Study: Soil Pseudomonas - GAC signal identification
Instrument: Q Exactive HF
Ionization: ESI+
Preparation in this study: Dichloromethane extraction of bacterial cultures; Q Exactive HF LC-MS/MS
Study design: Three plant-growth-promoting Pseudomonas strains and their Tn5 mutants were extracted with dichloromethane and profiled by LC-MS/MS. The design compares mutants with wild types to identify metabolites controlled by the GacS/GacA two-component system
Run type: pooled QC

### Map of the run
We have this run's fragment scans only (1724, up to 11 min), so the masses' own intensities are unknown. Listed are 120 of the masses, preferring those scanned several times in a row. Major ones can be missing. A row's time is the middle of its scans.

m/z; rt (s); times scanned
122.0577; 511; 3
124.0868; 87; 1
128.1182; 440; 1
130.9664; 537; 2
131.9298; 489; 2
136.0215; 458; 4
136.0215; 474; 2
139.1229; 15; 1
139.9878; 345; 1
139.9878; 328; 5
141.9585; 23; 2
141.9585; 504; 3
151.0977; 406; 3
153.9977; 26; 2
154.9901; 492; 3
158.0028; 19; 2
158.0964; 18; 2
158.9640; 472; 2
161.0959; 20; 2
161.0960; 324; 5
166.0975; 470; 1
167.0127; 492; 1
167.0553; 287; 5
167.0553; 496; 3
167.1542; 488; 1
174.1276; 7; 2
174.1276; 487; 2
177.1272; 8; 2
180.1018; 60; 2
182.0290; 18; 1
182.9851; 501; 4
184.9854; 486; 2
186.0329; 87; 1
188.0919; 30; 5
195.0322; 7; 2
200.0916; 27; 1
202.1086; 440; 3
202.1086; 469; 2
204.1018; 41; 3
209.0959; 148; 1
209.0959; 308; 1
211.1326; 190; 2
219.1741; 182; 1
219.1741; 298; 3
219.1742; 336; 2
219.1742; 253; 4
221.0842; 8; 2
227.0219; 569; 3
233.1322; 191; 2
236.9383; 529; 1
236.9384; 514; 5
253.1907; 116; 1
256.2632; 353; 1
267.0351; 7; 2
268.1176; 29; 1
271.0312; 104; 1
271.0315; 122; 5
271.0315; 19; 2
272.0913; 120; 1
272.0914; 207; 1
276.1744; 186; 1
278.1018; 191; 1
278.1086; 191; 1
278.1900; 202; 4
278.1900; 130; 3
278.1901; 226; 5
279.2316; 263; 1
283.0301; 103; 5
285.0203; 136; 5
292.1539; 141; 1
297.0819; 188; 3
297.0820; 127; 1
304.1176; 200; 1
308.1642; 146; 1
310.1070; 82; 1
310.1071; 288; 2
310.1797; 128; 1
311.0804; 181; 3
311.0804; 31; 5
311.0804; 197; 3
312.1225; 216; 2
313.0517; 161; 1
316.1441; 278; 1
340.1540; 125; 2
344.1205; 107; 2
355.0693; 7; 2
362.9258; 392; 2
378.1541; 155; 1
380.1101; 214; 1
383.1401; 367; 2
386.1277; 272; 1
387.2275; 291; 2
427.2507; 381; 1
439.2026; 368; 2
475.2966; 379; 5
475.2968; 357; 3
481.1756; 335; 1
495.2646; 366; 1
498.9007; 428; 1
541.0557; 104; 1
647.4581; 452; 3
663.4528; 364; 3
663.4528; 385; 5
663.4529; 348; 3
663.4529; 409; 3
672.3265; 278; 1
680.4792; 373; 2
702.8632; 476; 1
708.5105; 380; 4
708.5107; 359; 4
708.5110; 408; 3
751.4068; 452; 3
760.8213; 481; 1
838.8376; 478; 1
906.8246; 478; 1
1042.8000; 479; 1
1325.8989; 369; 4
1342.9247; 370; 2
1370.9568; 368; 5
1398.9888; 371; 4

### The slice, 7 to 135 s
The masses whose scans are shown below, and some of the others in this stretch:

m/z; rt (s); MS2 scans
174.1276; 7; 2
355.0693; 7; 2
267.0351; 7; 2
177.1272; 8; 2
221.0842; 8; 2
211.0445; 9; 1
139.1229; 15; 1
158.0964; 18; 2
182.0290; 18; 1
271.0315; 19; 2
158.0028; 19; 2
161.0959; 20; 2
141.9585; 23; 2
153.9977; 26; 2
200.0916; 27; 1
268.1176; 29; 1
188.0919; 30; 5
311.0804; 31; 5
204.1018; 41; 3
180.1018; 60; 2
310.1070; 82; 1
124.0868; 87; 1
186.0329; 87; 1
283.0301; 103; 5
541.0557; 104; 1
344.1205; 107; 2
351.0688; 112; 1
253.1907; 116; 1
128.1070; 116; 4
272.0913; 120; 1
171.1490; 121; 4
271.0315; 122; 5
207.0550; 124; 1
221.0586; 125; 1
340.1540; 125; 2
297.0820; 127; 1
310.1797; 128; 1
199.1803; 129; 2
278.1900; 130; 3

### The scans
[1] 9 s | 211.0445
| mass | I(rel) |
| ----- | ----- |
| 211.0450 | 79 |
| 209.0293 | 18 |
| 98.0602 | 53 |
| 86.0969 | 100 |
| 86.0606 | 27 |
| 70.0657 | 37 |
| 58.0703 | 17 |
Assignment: No confident formula. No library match.

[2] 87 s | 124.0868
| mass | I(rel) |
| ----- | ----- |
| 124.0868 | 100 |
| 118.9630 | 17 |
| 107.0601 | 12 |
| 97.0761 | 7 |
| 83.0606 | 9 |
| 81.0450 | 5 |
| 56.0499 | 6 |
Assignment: The ion is C6H10N3+.
Peak formulas, by exact mass:
  56.0499 = C3H6N+ (loss of C3H4N2)
  81.0450 = C4H5N2+ (loss of C2H5N)
  83.0606 = C4H7N2+ (loss of C2H3N)
  97.0761 = C5H9N2+ (loss of HCN)
  107.0601 = C6H7N2+ (loss of NH3)
  124.0868 = precursor

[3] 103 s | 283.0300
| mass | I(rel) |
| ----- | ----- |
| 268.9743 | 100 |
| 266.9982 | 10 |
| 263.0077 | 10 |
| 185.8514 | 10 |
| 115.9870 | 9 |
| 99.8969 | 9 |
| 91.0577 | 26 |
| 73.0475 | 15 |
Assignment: Likely inorganic or metal-containing ion.

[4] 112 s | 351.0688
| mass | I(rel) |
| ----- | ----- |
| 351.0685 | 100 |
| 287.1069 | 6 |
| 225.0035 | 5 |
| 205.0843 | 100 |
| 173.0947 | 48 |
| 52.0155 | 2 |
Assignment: No confident formula. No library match.

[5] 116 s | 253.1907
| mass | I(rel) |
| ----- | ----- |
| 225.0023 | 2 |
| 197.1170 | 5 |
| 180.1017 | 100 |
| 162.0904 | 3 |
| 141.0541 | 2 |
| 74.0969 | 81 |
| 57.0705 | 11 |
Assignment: Ion formula probably C14H25N2O2+.
Peak formulas, by exact mass:
  57.0705 = C4H9+
  74.0969 = C4H12N+
  180.1017 = C10H14NO2+ (loss of C4H11N)

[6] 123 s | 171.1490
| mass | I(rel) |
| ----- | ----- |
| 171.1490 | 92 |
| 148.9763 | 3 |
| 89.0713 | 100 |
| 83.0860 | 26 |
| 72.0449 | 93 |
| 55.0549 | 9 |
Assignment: Likely formula C9H18N2O ([M+H]+, ion C9H19N2O+).
Possible structures for C9H18N2O [M+H]+ (probability):
  3-Cyclohexyl-1,1-dimethylurea, CN(C)C(=O)NC1CCCCC1: 0.28
  none of these: 0.72
Peak formulas, by exact mass:
  55.0549 = C4H7+
  72.0449 = C3H6NO+ (loss of C6H13N)
  83.0860 = C6H11+ (loss of C3H8N2O)
  89.0713 = C3H9N2O+ (loss of C6H10)
  171.1490 = precursor

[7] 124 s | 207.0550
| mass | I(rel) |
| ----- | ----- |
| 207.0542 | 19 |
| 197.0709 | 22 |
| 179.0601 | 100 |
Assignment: phenazine-1-carboxylic acid, O=C(O)c1cccc2nc3ccccc3nc12; C13H8N2O2, [M+H-H2O]+. No standard was run.
Possible structures for C13H8N2O2 [M+H-H2O]+ (probability):
  phenazine-1-carboxylic acid, O=C(O)c1cccc2nc3ccccc3nc12: 0.96
  none of these: 0.04
Peak formulas, by exact mass:
  179.0601 = C12H7N2+ (loss of CO)
  207.0542 = precursor

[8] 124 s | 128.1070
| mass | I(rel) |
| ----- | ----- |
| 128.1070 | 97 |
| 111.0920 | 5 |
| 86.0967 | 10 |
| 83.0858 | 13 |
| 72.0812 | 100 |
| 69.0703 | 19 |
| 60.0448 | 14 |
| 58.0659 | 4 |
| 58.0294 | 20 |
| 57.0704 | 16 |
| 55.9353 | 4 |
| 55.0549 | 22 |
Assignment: The ion is C7H14NO+.
Peak formulas, by exact mass:
  55.0549 = C4H7+ (loss of C3H7NO)
  57.0704 = C4H9+ (loss of C3H5NO)
  58.0294 = C2H4NO+ (loss of C5H10)
  58.0659 = C3H8N+ (loss of C4H6O)
  60.0448 = C2H6NO+ (loss of C5H8)
  69.0703 = C5H9+ (loss of C2H5NO)
  72.0812 = C4H10N+ (loss of C3H4O)
  83.0858 = C6H11+ (loss of CH3NO)
  86.0967 = C5H12N+ (loss of C2H2O)
  128.1070 = precursor

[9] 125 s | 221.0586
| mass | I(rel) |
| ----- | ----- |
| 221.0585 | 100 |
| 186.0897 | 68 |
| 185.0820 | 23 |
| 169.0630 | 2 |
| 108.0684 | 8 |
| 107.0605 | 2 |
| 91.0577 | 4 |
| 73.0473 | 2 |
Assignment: Likely formula C10H9ClN4 ([M+H]+, ion C10H10ClN4+).
Possible structures for C10H9ClN4 [M+H]+ (probability):
  4-N-(6-chloropyridazin-3-yl)benzene-1,4-diamine, Nc1ccc(Nc2ccc(Cl)nn2)cc1: 0.29
  4-N-(5-chloropyrimidin-2-yl)benzene-1,4-diamine, Nc1ccc(Nc2ncc(Cl)cn2)cc1: 0.04
  Nc1ccc(Nc2nccc(Cl)n2)cc1 (in silico): 0.03
  none of these: 0.64
Peak formulas, by exact mass:
  108.0684 = C6H8N2+•
  185.0820 = C10H9N4+ (loss of HCl)
  186.0897 = C10H10N4+•
  221.0585 = precursor

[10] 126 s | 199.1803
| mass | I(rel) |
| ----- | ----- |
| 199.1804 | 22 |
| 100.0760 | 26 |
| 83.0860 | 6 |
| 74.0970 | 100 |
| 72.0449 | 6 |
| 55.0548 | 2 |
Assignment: Likely formula C11H22N2O ([M+H]+, ion C11H23N2O+).
Possible structures for C11H22N2O [M+H]+ (probability):
  3-cyclohexyl-1,1-diethylurea, CCN(CC)C(=O)NC1CCCCC1: 0.20
  none of these: 0.80
Peak formulas, by exact mass:
  72.0449 = C3H6NO+
  74.0970 = C4H12N+
  83.0860 = C6H11+
  100.0760 = C5H10NO+ (loss of C6H13N)
  199.1804 = precursor

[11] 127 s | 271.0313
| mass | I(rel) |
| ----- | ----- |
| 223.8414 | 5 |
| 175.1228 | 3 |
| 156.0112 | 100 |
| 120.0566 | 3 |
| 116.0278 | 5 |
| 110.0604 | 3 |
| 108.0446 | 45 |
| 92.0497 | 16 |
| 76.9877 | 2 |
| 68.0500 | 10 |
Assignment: [M+H]+, C9H10N4O2S2, Cc1nnc(NS(=O)(=O)c2ccc(N)cc2)s1, sulfamethizole [level 2].
Peak formulas, by exact mass:
  68.0500 = C4H6N+
  92.0497 = C6H6N+
  108.0446 = C6H6NO+
  110.0604 = C6H8NO+
  116.0278 = C3H6N3S+
  120.0566 = C6H6N3+
  156.0112 = C6H6NO2S+

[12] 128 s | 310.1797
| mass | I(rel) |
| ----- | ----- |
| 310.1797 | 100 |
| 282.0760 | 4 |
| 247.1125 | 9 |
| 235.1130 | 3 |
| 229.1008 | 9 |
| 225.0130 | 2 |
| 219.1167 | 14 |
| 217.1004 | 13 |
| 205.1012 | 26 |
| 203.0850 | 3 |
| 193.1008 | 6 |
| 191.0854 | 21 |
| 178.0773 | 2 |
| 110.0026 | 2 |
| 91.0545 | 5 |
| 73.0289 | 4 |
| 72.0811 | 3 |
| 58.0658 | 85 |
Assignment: The ion is C20H24NO2+.
Peak formulas, by exact mass:
  58.0658 = C3H8N+
  73.0289 = C3H5O2+
  91.0545 = C7H7+
  191.0854 = C15H11+
  193.1008 = C15H13+
  205.1012 = C16H13+
  217.1004 = C17H13+
  219.1167 = C17H15+ (loss of C3H9NO2)
  229.1008 = C18H13+
  247.1125 = C18H15O+
  310.1797 = precursor

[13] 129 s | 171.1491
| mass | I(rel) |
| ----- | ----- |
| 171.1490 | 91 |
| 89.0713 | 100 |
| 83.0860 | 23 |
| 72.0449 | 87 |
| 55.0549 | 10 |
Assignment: Likely formula C9H18N2O ([M+H]+, ion C9H19N2O+).
Possible structures for C9H18N2O [M+H]+ (probability):
  3-Cyclohexyl-1,1-dimethylurea, CN(C)C(=O)NC1CCCCC1: 0.28
  none of these: 0.72
Peak formulas, by exact mass:
  55.0549 = C4H7+
  72.0449 = C3H6NO+ (loss of C6H13N)
  83.0860 = C6H11+ (loss of C3H8N2O)
  89.0713 = C3H9N2O+ (loss of C6H10)
  171.1490 = precursor

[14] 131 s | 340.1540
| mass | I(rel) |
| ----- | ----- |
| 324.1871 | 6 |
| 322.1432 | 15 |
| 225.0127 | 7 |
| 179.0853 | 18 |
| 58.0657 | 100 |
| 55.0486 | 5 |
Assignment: The ion is C20H22NO4+.
Peak formulas, by exact mass:
  58.0657 = C3H8N+
  179.0853 = C14H11+
  322.1432 = C20H20NO3+ (loss of H2O)

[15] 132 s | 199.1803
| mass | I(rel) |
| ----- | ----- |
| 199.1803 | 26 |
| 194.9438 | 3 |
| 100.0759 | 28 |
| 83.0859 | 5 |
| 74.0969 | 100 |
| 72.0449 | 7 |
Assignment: Likely formula C11H22N2O ([M+H]+, ion C11H23N2O+).
Possible structures for C11H22N2O [M+H]+ (probability):
  3-cyclohexyl-1,1-diethylurea, CCN(CC)C(=O)NC1CCCCC1: 0.20
  none of these: 0.80
Peak formulas, by exact mass:
  72.0449 = C3H6NO+
  74.0969 = C4H12N+
  83.0859 = C6H11+
  100.0759 = C5H10NO+ (loss of C6H13N)
  199.1803 = precursor

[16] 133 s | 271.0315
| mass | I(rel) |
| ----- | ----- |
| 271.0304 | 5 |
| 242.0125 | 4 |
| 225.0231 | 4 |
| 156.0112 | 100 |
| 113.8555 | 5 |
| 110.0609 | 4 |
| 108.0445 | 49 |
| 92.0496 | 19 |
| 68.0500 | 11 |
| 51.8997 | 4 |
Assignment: Putatively sulfamethizole (C9H10N4O2S2, [M+H]+): Cc1nnc(NS(=O)(=O)c2ccc(N)cc2)s1.
Peak formulas, by exact mass:
  68.0500 = C4H6N+
  92.0496 = C6H6N+
  108.0445 = C6H6NO+
  110.0609 = C6H8NO+
  156.0112 = C6H6NO2S+
  271.0304 = precursor

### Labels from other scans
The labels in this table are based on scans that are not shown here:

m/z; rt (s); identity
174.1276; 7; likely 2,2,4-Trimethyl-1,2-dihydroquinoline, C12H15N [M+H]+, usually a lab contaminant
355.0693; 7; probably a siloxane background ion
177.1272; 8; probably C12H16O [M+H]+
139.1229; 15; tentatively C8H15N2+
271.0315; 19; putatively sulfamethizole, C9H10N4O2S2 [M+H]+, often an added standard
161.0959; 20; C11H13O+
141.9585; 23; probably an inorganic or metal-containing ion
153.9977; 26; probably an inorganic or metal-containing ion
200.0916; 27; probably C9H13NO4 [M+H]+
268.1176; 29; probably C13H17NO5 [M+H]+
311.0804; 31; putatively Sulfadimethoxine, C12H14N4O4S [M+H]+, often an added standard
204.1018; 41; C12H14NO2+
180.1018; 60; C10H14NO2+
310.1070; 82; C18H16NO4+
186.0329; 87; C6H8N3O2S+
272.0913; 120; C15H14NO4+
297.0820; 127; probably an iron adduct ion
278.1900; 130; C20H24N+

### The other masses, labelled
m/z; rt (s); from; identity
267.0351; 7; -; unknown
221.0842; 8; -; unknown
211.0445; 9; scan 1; unknown
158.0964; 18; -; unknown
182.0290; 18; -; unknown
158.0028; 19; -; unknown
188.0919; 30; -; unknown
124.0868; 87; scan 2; C6H10N3+
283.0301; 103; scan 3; probably an inorganic or metal-containing ion
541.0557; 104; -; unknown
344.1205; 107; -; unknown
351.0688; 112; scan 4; unknown
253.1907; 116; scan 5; tentatively C14H25N2O2+
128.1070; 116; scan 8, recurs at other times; C7H14NO+ (perhaps background, or a peak's tail)
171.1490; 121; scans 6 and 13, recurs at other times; probably C9H18N2O [M+H]+ (perhaps background, or a peak's tail)
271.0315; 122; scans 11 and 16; putatively sulfamethizole, C9H10N4O2S2 [M+H]+, often an added standard
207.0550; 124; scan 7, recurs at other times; phenazine-1-carboxylic acid, C13H8N2O2 [M+H-H2O]+ (perhaps background, or a peak's tail)
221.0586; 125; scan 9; probably C10H9ClN4 [M+H]+
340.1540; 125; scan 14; C20H22NO4+
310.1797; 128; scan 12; C20H24NO2+
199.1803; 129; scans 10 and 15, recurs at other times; probably C11H22N2O [M+H]+ (perhaps background, or a peak's tail)